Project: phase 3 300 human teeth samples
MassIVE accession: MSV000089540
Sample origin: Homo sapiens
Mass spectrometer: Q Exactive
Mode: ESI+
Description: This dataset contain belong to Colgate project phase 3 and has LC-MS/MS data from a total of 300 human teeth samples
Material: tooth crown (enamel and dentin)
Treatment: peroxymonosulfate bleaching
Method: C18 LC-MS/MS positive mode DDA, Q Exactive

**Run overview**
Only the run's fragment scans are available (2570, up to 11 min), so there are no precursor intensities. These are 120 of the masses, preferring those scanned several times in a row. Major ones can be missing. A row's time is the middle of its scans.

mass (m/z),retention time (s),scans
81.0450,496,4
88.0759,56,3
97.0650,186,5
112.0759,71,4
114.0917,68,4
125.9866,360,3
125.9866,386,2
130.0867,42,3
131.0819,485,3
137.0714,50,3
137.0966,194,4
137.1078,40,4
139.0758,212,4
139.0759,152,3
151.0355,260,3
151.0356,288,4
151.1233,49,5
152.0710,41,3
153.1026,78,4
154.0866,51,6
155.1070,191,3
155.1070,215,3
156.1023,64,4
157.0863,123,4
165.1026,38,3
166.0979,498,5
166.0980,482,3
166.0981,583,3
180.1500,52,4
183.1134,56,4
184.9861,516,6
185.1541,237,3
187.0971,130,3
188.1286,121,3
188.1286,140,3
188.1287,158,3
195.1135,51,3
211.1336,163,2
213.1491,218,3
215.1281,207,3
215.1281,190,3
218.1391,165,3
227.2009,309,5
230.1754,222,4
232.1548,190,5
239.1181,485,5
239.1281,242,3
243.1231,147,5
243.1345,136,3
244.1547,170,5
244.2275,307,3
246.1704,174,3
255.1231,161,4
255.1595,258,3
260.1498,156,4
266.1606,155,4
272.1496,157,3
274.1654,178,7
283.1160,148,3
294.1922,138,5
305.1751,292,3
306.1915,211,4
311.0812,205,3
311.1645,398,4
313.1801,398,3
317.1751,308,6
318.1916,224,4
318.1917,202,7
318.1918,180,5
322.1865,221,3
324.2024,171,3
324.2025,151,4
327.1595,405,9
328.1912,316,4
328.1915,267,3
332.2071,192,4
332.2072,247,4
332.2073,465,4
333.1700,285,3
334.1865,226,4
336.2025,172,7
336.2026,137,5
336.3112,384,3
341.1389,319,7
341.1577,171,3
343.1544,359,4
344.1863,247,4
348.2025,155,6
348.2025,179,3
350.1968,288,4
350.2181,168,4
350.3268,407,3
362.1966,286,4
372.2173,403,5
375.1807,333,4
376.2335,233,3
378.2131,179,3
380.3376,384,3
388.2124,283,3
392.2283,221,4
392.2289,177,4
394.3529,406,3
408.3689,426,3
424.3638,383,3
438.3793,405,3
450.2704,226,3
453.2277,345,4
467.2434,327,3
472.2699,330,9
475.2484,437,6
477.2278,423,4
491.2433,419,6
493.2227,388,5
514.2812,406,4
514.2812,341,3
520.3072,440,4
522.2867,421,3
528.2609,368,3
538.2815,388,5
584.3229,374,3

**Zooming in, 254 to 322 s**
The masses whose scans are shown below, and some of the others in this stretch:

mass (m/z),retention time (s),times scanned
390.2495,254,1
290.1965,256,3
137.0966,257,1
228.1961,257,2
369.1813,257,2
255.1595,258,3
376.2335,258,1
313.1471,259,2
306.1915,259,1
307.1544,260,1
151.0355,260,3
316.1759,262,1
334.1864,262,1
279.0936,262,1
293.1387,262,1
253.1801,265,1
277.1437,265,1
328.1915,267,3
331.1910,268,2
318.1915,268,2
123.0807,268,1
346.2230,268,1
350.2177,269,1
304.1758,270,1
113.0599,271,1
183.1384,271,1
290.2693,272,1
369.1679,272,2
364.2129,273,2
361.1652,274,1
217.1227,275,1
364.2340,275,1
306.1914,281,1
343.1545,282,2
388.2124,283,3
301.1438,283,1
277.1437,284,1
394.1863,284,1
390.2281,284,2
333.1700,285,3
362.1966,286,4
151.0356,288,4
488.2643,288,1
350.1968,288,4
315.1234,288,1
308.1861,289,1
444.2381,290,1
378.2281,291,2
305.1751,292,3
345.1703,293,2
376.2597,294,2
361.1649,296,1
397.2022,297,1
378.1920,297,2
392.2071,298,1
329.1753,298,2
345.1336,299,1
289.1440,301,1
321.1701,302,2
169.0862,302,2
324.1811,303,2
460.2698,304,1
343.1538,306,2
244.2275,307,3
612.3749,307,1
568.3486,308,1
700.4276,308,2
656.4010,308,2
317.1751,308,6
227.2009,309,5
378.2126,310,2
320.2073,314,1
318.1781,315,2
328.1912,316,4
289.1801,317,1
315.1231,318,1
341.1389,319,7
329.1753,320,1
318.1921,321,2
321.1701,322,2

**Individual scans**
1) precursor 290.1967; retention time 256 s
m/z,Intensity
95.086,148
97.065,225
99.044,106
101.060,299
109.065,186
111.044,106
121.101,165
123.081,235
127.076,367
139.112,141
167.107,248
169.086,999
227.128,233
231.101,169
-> C14H28NO5+; most likely C14H24O5 as [M+NH4]+. No structure assigned.
Peak formulas, by exact mass:
- 227.128 C12H19O4+
- 139.112 C9H15O+
- 127.076 C7H11O2+
- 121.101 C9H13+
- 111.044 C6H7O2+
- 109.065 C7H9O+
- 101.060 C5H9O2+
- 99.044 C5H7O2+
- 97.065 C6H9O+
- 95.086 C7H11+

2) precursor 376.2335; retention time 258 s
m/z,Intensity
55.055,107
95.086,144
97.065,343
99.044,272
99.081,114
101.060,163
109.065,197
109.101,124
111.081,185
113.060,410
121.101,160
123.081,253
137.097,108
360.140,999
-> C18H34NO7+; most likely C18H30O7 as [M+NH4]+. No structure assigned.
Peak formulas, by exact mass:
- 137.097 C9H13O+
- 121.101 C9H13+
- 113.060 C6H9O2+
- 111.081 C7H11O+
- 109.101 C8H13+
- 109.065 C7H9O+
- 101.060 C5H9O2+
- 99.081 C6H11O+
- 99.044 C5H7O2+
- 97.065 C6H9O+
- 95.086 C7H11+
- 55.055 C4H7+

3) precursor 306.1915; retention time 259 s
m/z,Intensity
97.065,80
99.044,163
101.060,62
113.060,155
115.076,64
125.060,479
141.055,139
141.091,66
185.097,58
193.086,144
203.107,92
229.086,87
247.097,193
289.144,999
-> Composition C14H28NO6+; not identified further. This scan alone may not settle the call. Much of the strong signal is not assigned to this ion.

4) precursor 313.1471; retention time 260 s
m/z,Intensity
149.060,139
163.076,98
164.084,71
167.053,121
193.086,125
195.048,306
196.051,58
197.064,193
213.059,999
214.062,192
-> Formula candidates: C16H25O4S+ 0.66. If C16H25O4S+: assigned ions: 213.059 C10H13O3S+, 197.064 C10H13O2S+, 195.048 C10H11O2S+, 193.086 C11H13O3+, 167.053 C9H11OS+, 163.076 C10H11O2+, 149.060 C9H9O2+.

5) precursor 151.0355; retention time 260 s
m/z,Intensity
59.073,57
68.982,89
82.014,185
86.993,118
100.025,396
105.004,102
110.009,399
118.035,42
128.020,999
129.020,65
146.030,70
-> Reads as magnesium adduct ion (MgC5H7N2O2+).

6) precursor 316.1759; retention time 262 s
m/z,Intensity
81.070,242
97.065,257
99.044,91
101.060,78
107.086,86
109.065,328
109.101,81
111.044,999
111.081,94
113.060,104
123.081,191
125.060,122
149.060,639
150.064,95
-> C15H26NO6+; most likely C15H22O6 as [M+NH4]+. No structure assigned.
Peak formulas, by exact mass:
- 149.060 C9H9O2+
- 125.060 C7H9O2+
- 113.060 C6H9O2+
- 111.081 C7H11O+
- 111.044 C6H7O2+
- 109.101 C8H13+
- 109.065 C7H9O+
- 107.086 C8H11+
- 101.060 C5H9O2+
- 99.044 C5H7O2+
- 97.065 C6H9O+
- 81.070 C6H9+

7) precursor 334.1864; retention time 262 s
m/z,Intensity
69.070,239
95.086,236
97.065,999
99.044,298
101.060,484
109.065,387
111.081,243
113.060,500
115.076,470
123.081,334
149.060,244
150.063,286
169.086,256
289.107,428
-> C15H28NO7+; most likely C15H24O7 as [M+NH4]+. No structure assigned.
Candidates for C15H24O7 [M+NH4]+, with the chance of each:
- CC1(C)OCC(C2OC(C)(C)OC2C2OC(C)(C)OC2=O)O1 (0.11)
- something else (0.89)
Peak formulas, by exact mass:
- 169.086 C9H13O3+
- 149.060 C9H9O2+
- 115.076 C6H11O2+
- 113.060 C6H9O2+
- 111.081 C7H11O+
- 109.065 C7H9O+
- 101.060 C5H9O2+
- 99.044 C5H7O2+
- 97.065 C6H9O+
- 95.086 C7H11+
- 69.070 C5H9+

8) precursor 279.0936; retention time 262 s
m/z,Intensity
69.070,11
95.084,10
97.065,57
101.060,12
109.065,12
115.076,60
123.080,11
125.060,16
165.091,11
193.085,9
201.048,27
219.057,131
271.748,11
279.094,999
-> Composition C18H16OP+; not identified further.

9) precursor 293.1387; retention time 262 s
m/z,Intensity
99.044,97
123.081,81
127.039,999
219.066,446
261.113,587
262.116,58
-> Best ion formula, uncertain: C16H21O5+.
Peak formulas, by exact mass:
- 261.113 C15H17O4+ loss of CH4O
- 219.066 C12H11O4+ loss of C4H10O
- 127.039 C6H7O3+
- 99.044 C5H7O2+

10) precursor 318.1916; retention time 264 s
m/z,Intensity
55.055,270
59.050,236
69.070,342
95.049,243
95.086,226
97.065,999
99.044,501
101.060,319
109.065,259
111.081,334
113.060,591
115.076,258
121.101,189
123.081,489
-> C15H28NO6+; most likely C15H24O6 as [M+NH4]+. No structure assigned.
Peak formulas, by exact mass:
- 121.101 C9H13+
- 115.076 C6H11O2+
- 113.060 C6H9O2+
- 111.081 C7H11O+
- 109.065 C7H9O+
- 101.060 C5H9O2+
- 99.044 C5H7O2+
- 97.065 C6H9O+
- 95.086 C7H11+
- 95.049 C6H7O+
- 69.070 C5H9+
- 59.050 C3H7O+
- 55.055 C4H7+

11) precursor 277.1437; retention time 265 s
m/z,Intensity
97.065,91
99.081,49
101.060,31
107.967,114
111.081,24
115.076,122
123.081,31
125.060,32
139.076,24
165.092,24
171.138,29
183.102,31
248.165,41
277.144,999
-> Best ion formula, uncertain: C16H21O4+.
Peak formulas, by exact mass:
- 277.144 C16H21O4+ precursor
- 183.102 C10H15O3+ loss of C6H6O
- 165.092 C10H13O2+
- 139.076 C8H11O2+
- 125.060 C7H9O2+
- 115.076 C6H11O2+
- 111.081 C7H11O+
- 101.060 C5H9O2+
- 99.081 C6H11O+
- 97.065 C6H9O+

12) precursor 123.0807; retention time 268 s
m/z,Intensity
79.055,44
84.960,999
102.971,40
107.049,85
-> Best ion formula, uncertain: C8H11O+. This scan alone may not settle the call. Much of the strong signal is not assigned to this ion.

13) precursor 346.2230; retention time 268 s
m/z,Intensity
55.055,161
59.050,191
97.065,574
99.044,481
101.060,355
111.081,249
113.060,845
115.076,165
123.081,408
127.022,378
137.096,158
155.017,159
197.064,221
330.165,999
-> C17H32NO6+; most likely C17H28O6 as [M+NH4]+. No structure assigned. This scan alone may not settle the call.
Peak formulas, by exact mass:
- 137.096 C9H13O+
- 115.076 C6H11O2+
- 113.060 C6H9O2+
- 111.081 C7H11O+
- 101.060 C5H9O2+
- 99.044 C5H7O2+
- 97.065 C6H9O+
- 59.050 C3H7O+
- 55.055 C4H7+

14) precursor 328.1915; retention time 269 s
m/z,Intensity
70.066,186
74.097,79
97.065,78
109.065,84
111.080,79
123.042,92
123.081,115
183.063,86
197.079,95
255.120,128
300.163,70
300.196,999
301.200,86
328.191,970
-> Composition C20H26NO3+; not identified further. This scan alone may not settle the call.
Peak formulas, by exact mass:
- 328.191 C20H26NO3+ precursor
- 300.196 C19H26NO2+ loss of CO
- 111.080 C7H11O+
- 109.065 C7H9O+
- 97.065 C6H9O+
- 74.097 C4H12N+
- 70.066 C4H8N+

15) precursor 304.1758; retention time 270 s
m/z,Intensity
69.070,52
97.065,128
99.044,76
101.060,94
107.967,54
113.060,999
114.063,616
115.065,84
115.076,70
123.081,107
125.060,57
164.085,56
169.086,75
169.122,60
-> [M+NH4]+ of C14H22O6, probably C=C(C)C(=O)OCCOCCOCCOC(=O)C(=C)C.
Candidates for C14H22O6 [M+NH4]+, with the chance of each:
- C=C(C)C(=O)OCCOCCOCCOC(=O)C(=C)C (0.72)
- something else (0.28)
Peak formulas, by exact mass:
- 169.086 C9H13O3+
- 125.060 C7H9O2+
- 115.076 C6H11O2+
- 113.060 C6H9O2+
- 101.060 C5H9O2+
- 99.044 C5H7O2+
- 97.065 C6H9O+
- 69.070 C5H9+

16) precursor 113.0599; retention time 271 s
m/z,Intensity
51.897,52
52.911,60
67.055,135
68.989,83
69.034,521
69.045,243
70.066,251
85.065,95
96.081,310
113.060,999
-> Mass differences fit CO to 85.065, CH2O2 to 67.055. Small ions: 69.045 C3H5N2+, 69.034 C4H5O+, 67.055 C5H7+.

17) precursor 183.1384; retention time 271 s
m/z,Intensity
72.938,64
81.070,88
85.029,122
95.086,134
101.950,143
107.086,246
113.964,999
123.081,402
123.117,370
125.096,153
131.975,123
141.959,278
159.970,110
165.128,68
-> C11H19O2+; most likely C11H18O2 as [M+H]+. No structure assigned. Much of the strong signal is not assigned to this ion.

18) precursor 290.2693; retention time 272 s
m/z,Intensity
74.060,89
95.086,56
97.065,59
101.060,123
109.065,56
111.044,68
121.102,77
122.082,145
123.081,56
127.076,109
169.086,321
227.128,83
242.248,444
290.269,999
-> C16H36NO3+; most likely C16H35NO3 as [M+H]+. No structure assigned.
Candidates for C16H35NO3 [M+H]+, with the chance of each:
- N,N-bis(2-hydroxyethyl)dodecan-1-amine oxide, CCCCCCCCCCCC[N+]([O-])(CCO)CCO (0.21)
- something else (0.79)
Peak formulas, by exact mass:
- 290.269 C16H36NO3+ precursor
- 242.248 C15H32NO+ loss of CH4O2
- 127.076 C7H11O2+
- 122.082 C4H12NO3+
- 121.102 C9H13+
- 109.065 C7H9O+
- 101.060 C5H9O2+
- 97.065 C6H9O+
- 95.086 C7H11+
- 74.060 C3H8NO+

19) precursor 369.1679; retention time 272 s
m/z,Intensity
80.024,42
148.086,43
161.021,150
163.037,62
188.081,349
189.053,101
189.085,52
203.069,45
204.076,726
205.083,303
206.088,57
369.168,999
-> C20H26NaO5+; most likely C20H26O5 as [M+Na]+. No structure assigned.
Peak formulas, by exact mass:
- 369.168 C20H26NaO5+ precursor
- 205.083 C10H14NaO3+
- 204.076 C10H13NaO3+•
- 203.069 C10H12NaO3+
- 189.053 C9H10NaO3+
- 188.081 C10H13NaO2+•
- 163.037 C7H8NaO3+
- 161.021 C7H6NaO3+

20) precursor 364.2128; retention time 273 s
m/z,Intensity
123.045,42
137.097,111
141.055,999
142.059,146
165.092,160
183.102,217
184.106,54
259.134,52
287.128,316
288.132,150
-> Comes out with scan 19, and the two masses fit one molecule, C20H26O5, as [M+Na]+ there and [M+NH4]+ here. The ion is then C20H30NO5+.
Peak formulas, by exact mass:
- 287.128 C17H19O4+
- 259.134 C16H19O3+
- 183.102 C10H15O3+
- 165.092 C10H13O2+
- 141.055 C7H9O3+
- 137.097 C9H13O+
- 123.045 C7H7O2+

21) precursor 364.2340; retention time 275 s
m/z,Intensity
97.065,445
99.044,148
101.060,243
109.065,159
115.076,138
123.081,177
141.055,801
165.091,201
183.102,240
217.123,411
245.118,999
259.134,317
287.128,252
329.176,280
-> Best ion formula, uncertain: C17H34NO7+. This scan alone may not settle the call.
Peak formulas, by exact mass:
- 217.123 C14H17O2+
- 183.102 C10H15O3+
- 165.091 C10H13O2+
- 141.055 C7H9O3+
- 115.076 C6H11O2+
- 109.065 C7H9O+
- 101.060 C5H9O2+
- 99.044 C5H7O2+
- 97.065 C6H9O+

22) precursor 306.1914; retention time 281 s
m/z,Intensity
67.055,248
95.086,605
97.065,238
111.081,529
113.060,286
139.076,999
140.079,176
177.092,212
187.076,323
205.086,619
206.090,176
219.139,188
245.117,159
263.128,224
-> C14H28NO6+; most likely C14H24O6 as [M+NH4]+. No structure assigned. This scan alone may not settle the call.
Peak formulas, by exact mass:
- 177.092 C11H13O2+
- 139.076 C8H11O2+
- 113.060 C6H9O2+
- 111.081 C7H11O+
- 97.065 C6H9O+
- 95.086 C7H11+
- 67.055 C5H7+

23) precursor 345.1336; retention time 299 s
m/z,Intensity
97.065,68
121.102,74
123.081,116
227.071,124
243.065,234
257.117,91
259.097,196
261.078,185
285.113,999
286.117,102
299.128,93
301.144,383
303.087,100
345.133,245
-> C19H21O6+; most likely C19H20O6 as [M+H]+. No structure assigned.
Peak formulas, by exact mass:
- 345.133 C19H21O6+ precursor
- 303.087 C16H15O6+ loss of C3H6
- 301.144 C18H21O4+ loss of CO2
- 299.128 C18H19O4+ loss of CH2O2
- 285.113 C17H17O4+ loss of C2H4O2
- 259.097 C15H15O4+ loss of C4H6O2
- 257.117 C16H17O3+ loss of C3H4O3
- 243.065 C14H11O4+
- 227.071 C14H11O3+
- 121.102 C9H13+
- 97.065 C6H9O+

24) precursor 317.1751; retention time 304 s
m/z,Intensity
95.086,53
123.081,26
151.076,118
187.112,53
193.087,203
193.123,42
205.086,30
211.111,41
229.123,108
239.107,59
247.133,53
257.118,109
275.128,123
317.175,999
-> C19H25O4+; most likely C19H24O4 as [M+H]+. No structure assigned.
Peak formulas, by exact mass:
- 317.175 C19H25O4+ precursor
- 275.128 C16H19O4+ loss of C3H6
- 257.118 C16H17O3+ loss of C3H8O
- 247.133 C15H19O3+ loss of C4H6O
- 239.107 C16H15O2+
- 229.123 C15H17O2+ loss of C4H8O2
- 211.111 C15H15O+
- 205.086 C12H13O3+
- 193.123 C12H17O2+
- 193.087 C11H13O3+
- 187.112 C13H15O+
- 151.076 C9H11O2+
- 95.086 C7H11+

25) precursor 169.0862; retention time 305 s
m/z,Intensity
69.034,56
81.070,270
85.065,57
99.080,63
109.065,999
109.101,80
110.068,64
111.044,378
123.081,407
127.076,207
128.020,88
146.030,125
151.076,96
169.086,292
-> Composition C9H13O3+; not identified further.
Peak formulas, by exact mass:
- 169.086 C9H13O3+ precursor
- 151.076 C9H11O2+ loss of H2O
- 127.076 C7H11O2+ loss of C2H2O
- 111.044 C6H7O2+ loss of C3H6O
- 109.065 C7H9O+ loss of C2H4O2
- 99.080 C6H11O+ loss of C3H2O2
- 85.065 C5H9O+ loss of C4H4O2
- 81.070 C6H9+ loss of C3H4O3
- 69.034 C4H5O+

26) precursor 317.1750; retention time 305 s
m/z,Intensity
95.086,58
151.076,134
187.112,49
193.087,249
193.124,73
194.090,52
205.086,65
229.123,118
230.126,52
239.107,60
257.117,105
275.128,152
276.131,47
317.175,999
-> C19H25O4+; most likely C19H24O4 as [M+H]+. No structure assigned.
Peak formulas, by exact mass:
- 317.175 C19H25O4+ precursor
- 275.128 C16H19O4+ loss of C3H6
- 257.117 C16H17O3+ loss of C3H8O
- 239.107 C16H15O2+
- 229.123 C15H17O2+ loss of C4H8O2
- 205.086 C12H13O3+
- 193.087 C11H13O3+
- 187.112 C13H15O+
- 151.076 C9H11O2+
- 95.086 C7H11+

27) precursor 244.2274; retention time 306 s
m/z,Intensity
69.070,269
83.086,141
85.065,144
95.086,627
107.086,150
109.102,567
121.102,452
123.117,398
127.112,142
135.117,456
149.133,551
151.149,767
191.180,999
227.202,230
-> Composition C14H30NO2+; not identified further.
Peak formulas, by exact mass:
- 227.202 C14H27O2+ loss of NH3
- 191.180 C14H23+ loss of 2 H2O + NH3
- 151.149 C11H19+
- 149.133 C11H17+
- 127.112 C8H15O+
- 123.117 C9H15+
- 121.102 C9H13+
- 109.102 C8H13+
- 107.086 C8H11+
- 95.086 C7H11+
- 85.065 C5H9O+
- 83.086 C6H11+
- 69.070 C5H9+

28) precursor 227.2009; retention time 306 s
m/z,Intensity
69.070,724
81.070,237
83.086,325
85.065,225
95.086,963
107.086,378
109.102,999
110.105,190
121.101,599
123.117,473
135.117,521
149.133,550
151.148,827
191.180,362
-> C14H27O2+; most likely C14H26O2 as [M+H]+. No structure assigned.
Peak formulas, by exact mass:
- 191.180 C14H23+ loss of 2 H2O
- 151.148 C11H19+ loss of C3H8O2
- 149.133 C11H17+
- 123.117 C9H15+
- 121.101 C9H13+
- 109.102 C8H13+
- 107.086 C8H11+
- 95.086 C7H11+
- 85.065 C5H9O+
- 83.086 C6H11+
- 81.070 C6H9+
- 69.070 C5H9+

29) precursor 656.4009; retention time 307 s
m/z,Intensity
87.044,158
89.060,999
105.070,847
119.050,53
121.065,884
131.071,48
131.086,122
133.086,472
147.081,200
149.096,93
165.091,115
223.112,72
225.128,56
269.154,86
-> C34H58NO11+; most likely C34H54O11 as [M+NH4]+. No structure assigned.
Candidates for C34H54O11 [M+NH4]+, with the chance of each:
- CC(c1ccccc1)c1ccc(OCCOCCOCCOCCOCCOCCOCCOCCOCCOCCO)cc1 (in silico) (0.08)
- CC(c1ccccc1)c1ccccc1OCCOCCOCCOCCOCCOCCOCCOCCOCCOCCO (in silico) (0.03)
- something else (0.89)
Peak formulas, by exact mass:
- 269.154 C18H21O2+
- 225.128 C16H17O+
- 223.112 C16H15O+
- 165.091 C10H13O2+
- 149.096 C10H13O+
- 147.081 C10H11O+
- 133.086 C6H13O3+
- 131.086 C10H11+
- 131.071 C6H11O3+
- 121.065 C8H9O+
- 119.050 C8H7O+
- 105.070 C8H9+
- 89.060 C4H9O2+
- 87.044 C4H7O2+

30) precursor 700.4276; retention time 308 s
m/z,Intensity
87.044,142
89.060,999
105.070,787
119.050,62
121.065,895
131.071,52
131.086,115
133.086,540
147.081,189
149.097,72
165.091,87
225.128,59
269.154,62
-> C36H62NO12+; most likely C36H58O12 as [M+NH4]+. No structure assigned.
Peak formulas, by exact mass:
- 269.154 C18H21O2+
- 225.128 C16H17O+
- 165.091 C10H13O2+
- 149.097 C10H13O+
- 147.081 C10H11O+
- 133.086 C6H13O3+
- 131.086 C10H11+
- 131.071 C6H11O3+
- 121.065 C8H9O+
- 119.050 C8H7O+
- 105.070 C8H9+
- 89.060 C4H9O2+
- 87.044 C4H7O2+

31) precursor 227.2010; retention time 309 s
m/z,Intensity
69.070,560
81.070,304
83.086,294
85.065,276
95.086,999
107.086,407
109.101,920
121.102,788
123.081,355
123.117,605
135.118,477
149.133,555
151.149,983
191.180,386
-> Composition C14H27O2+; not identified further.
Peak formulas, by exact mass:
- 191.180 C14H23+ loss of 2 H2O
- 151.149 C11H19+ loss of C3H8O2
- 149.133 C11H17+
- 123.117 C9H15+
- 121.102 C9H13+
- 109.101 C8H13+
- 107.086 C8H11+
- 95.086 C7H11+
- 85.065 C5H9O+
- 83.086 C6H11+
- 81.070 C6H9+
- 69.070 C5H9+

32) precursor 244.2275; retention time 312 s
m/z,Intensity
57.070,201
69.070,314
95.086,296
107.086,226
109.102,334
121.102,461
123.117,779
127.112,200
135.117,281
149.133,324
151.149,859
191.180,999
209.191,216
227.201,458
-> Elutes with scan 28, and the two masses fit one molecule, C14H26O2, as [M+H]+ there and [M+NH4]+ here. The ion is then C14H30NO2+.
Peak formulas, by exact mass:
- 227.201 C14H27O2+ loss of NH3
- 209.191 C14H25O+ loss of H2O + NH3
- 191.180 C14H23+ loss of 2 H2O + NH3
- 151.149 C11H19+
- 149.133 C11H17+
- 127.112 C8H15O+
- 123.117 C9H15+
- 121.102 C9H13+
- 109.102 C8H13+
- 107.086 C8H11+
- 95.086 C7H11+
- 69.070 C5H9+
- 57.070 C4H9+

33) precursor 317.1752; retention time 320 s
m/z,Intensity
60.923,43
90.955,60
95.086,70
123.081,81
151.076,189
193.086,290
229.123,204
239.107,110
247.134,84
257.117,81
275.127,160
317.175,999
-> C19H25O4+; most likely C19H24O4 as [M+H]+. No structure assigned.
Peak formulas, by exact mass:
- 317.175 C19H25O4+ precursor
- 275.127 C16H19O4+ loss of C3H6
- 247.134 C15H19O3+ loss of C4H6O
- 239.107 C16H15O2+
- 229.123 C15H17O2+ loss of C4H8O2
- 193.086 C11H13O3+
- 151.076 C9H11O2+
- 95.086 C7H11+

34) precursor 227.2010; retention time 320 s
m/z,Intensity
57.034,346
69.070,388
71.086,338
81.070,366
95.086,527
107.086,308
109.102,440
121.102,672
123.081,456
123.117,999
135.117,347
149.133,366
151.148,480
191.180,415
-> C14H27O2+; most likely C14H26O2 as [M+H]+. No structure assigned.
Peak formulas, by exact mass:
- 191.180 C14H23+ loss of 2 H2O
- 151.148 C11H19+ loss of C3H8O2
- 149.133 C11H17+
- 123.117 C9H15+
- 121.102 C9H13+
- 109.102 C8H13+
- 107.086 C8H11+
- 95.086 C7H11+
- 81.070 C6H9+
- 71.086 C5H11+
- 69.070 C5H9+
- 57.034 C3H5O+

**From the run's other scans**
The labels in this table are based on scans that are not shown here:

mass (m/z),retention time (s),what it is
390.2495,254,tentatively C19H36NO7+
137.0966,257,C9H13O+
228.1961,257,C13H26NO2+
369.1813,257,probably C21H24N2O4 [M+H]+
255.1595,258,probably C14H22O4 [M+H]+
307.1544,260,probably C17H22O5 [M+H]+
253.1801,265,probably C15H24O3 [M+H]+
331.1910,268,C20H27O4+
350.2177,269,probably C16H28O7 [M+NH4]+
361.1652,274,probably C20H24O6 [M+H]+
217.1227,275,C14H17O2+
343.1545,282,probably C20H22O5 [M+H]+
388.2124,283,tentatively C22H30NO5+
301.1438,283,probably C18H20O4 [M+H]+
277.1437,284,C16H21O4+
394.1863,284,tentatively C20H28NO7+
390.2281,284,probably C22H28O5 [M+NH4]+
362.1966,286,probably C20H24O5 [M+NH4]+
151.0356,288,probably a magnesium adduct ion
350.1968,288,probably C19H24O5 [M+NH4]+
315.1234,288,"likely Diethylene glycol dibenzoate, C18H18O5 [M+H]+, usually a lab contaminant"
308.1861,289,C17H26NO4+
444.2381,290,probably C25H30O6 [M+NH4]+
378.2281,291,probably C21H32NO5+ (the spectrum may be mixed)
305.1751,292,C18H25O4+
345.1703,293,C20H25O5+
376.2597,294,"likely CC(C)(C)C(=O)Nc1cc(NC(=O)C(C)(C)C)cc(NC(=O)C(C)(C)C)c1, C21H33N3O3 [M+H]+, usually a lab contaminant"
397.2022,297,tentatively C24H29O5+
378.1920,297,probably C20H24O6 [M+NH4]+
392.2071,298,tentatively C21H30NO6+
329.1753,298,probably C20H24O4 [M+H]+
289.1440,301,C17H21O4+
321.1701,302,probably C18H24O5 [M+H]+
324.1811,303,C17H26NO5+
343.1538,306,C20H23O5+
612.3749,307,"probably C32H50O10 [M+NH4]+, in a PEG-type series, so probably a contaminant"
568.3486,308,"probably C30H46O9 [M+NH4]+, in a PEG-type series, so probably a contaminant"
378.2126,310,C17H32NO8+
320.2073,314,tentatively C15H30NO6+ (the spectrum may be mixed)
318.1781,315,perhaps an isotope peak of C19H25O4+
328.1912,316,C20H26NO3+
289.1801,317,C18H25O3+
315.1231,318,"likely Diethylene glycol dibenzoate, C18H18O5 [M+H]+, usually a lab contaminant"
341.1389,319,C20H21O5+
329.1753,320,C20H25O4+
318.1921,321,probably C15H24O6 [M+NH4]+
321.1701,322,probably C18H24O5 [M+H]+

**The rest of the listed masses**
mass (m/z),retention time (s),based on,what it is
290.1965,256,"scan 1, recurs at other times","probably C14H24O5 [M+NH4]+ (perhaps background, or a peak's tail)"
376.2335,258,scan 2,probably C18H30O7 [M+NH4]+
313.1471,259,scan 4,no label
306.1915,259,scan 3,probably C14H28NO6+ (the spectrum may be mixed)
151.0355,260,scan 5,probably a magnesium adduct ion
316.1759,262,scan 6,probably C15H22O6 [M+NH4]+
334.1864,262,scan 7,probably C15H24O7 [M+NH4]+
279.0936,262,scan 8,probably C18H16OP+
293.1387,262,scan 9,tentatively C16H21O5+
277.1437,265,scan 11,tentatively C16H21O4+
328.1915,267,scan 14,probably C20H26NO3+
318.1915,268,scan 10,probably C15H24O6 [M+NH4]+
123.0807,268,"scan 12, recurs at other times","tentatively C8H11O+ (the spectrum may be mixed) (perhaps background, or a peak's tail)"
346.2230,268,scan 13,probably C17H28O6 [M+NH4]+
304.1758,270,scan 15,"likely C=C(C)C(=O)OCCOCCOCCOC(=O)C(=C)C, C14H22O6 [M+NH4]+, usually a lab contaminant"
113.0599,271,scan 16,no label
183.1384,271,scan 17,probably C11H18O2 [M+H]+ (the spectrum may be mixed)
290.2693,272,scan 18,probably C16H35NO3 [M+H]+
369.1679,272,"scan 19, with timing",probably [M+Na]+ of the molecule that gives 364.2129 (C20H26O5)
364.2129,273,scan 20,probably C20H26O5 [M+NH4]+
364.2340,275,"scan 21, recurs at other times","tentatively C17H34NO7+ (perhaps background, or a peak's tail)"
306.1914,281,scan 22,probably C14H24O6 [M+NH4]+
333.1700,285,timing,probably [M+H]+ of the molecule that gives 350.1968 (C19H24O5)
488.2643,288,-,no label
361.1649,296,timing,probably [M+H]+ of the molecule that gives 378.1920 (C20H24O6)
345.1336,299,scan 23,probably C19H20O6 [M+H]+
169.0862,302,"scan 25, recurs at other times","C9H13O3+ (perhaps background, or a peak's tail)"
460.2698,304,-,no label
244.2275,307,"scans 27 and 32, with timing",probably [M+NH4]+ of the molecule that gives 227.2009 (C14H26O2)
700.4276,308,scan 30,"probably C36H58O12 [M+NH4]+, in a PEG-type series, so probably a contaminant"
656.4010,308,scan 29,"probably C34H54O11 [M+NH4]+, in a PEG-type series, so probably a contaminant"
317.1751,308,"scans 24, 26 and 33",probably C19H24O4 [M+H]+
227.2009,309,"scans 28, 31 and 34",probably C14H26O2 [M+H]+

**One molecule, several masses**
- At 273 s, 2 masses probably come from one molecule, C20H26O5: 364.2129 [M+NH4]+ and 369.1679 [M+Na]+.
- At 288 s, 2 masses probably come from one molecule, C19H24O5: 350.1968 [M+NH4]+ and 333.1700 [M+H]+.
- At 297 s, 2 masses probably come from one molecule, C20H24O6: 378.1920 [M+NH4]+ and 361.1649 [M+H]+.
- At 309 s, 2 masses probably come from one molecule, C14H26O2: 227.2009 [M+H]+ and 244.2275 [M+NH4]+.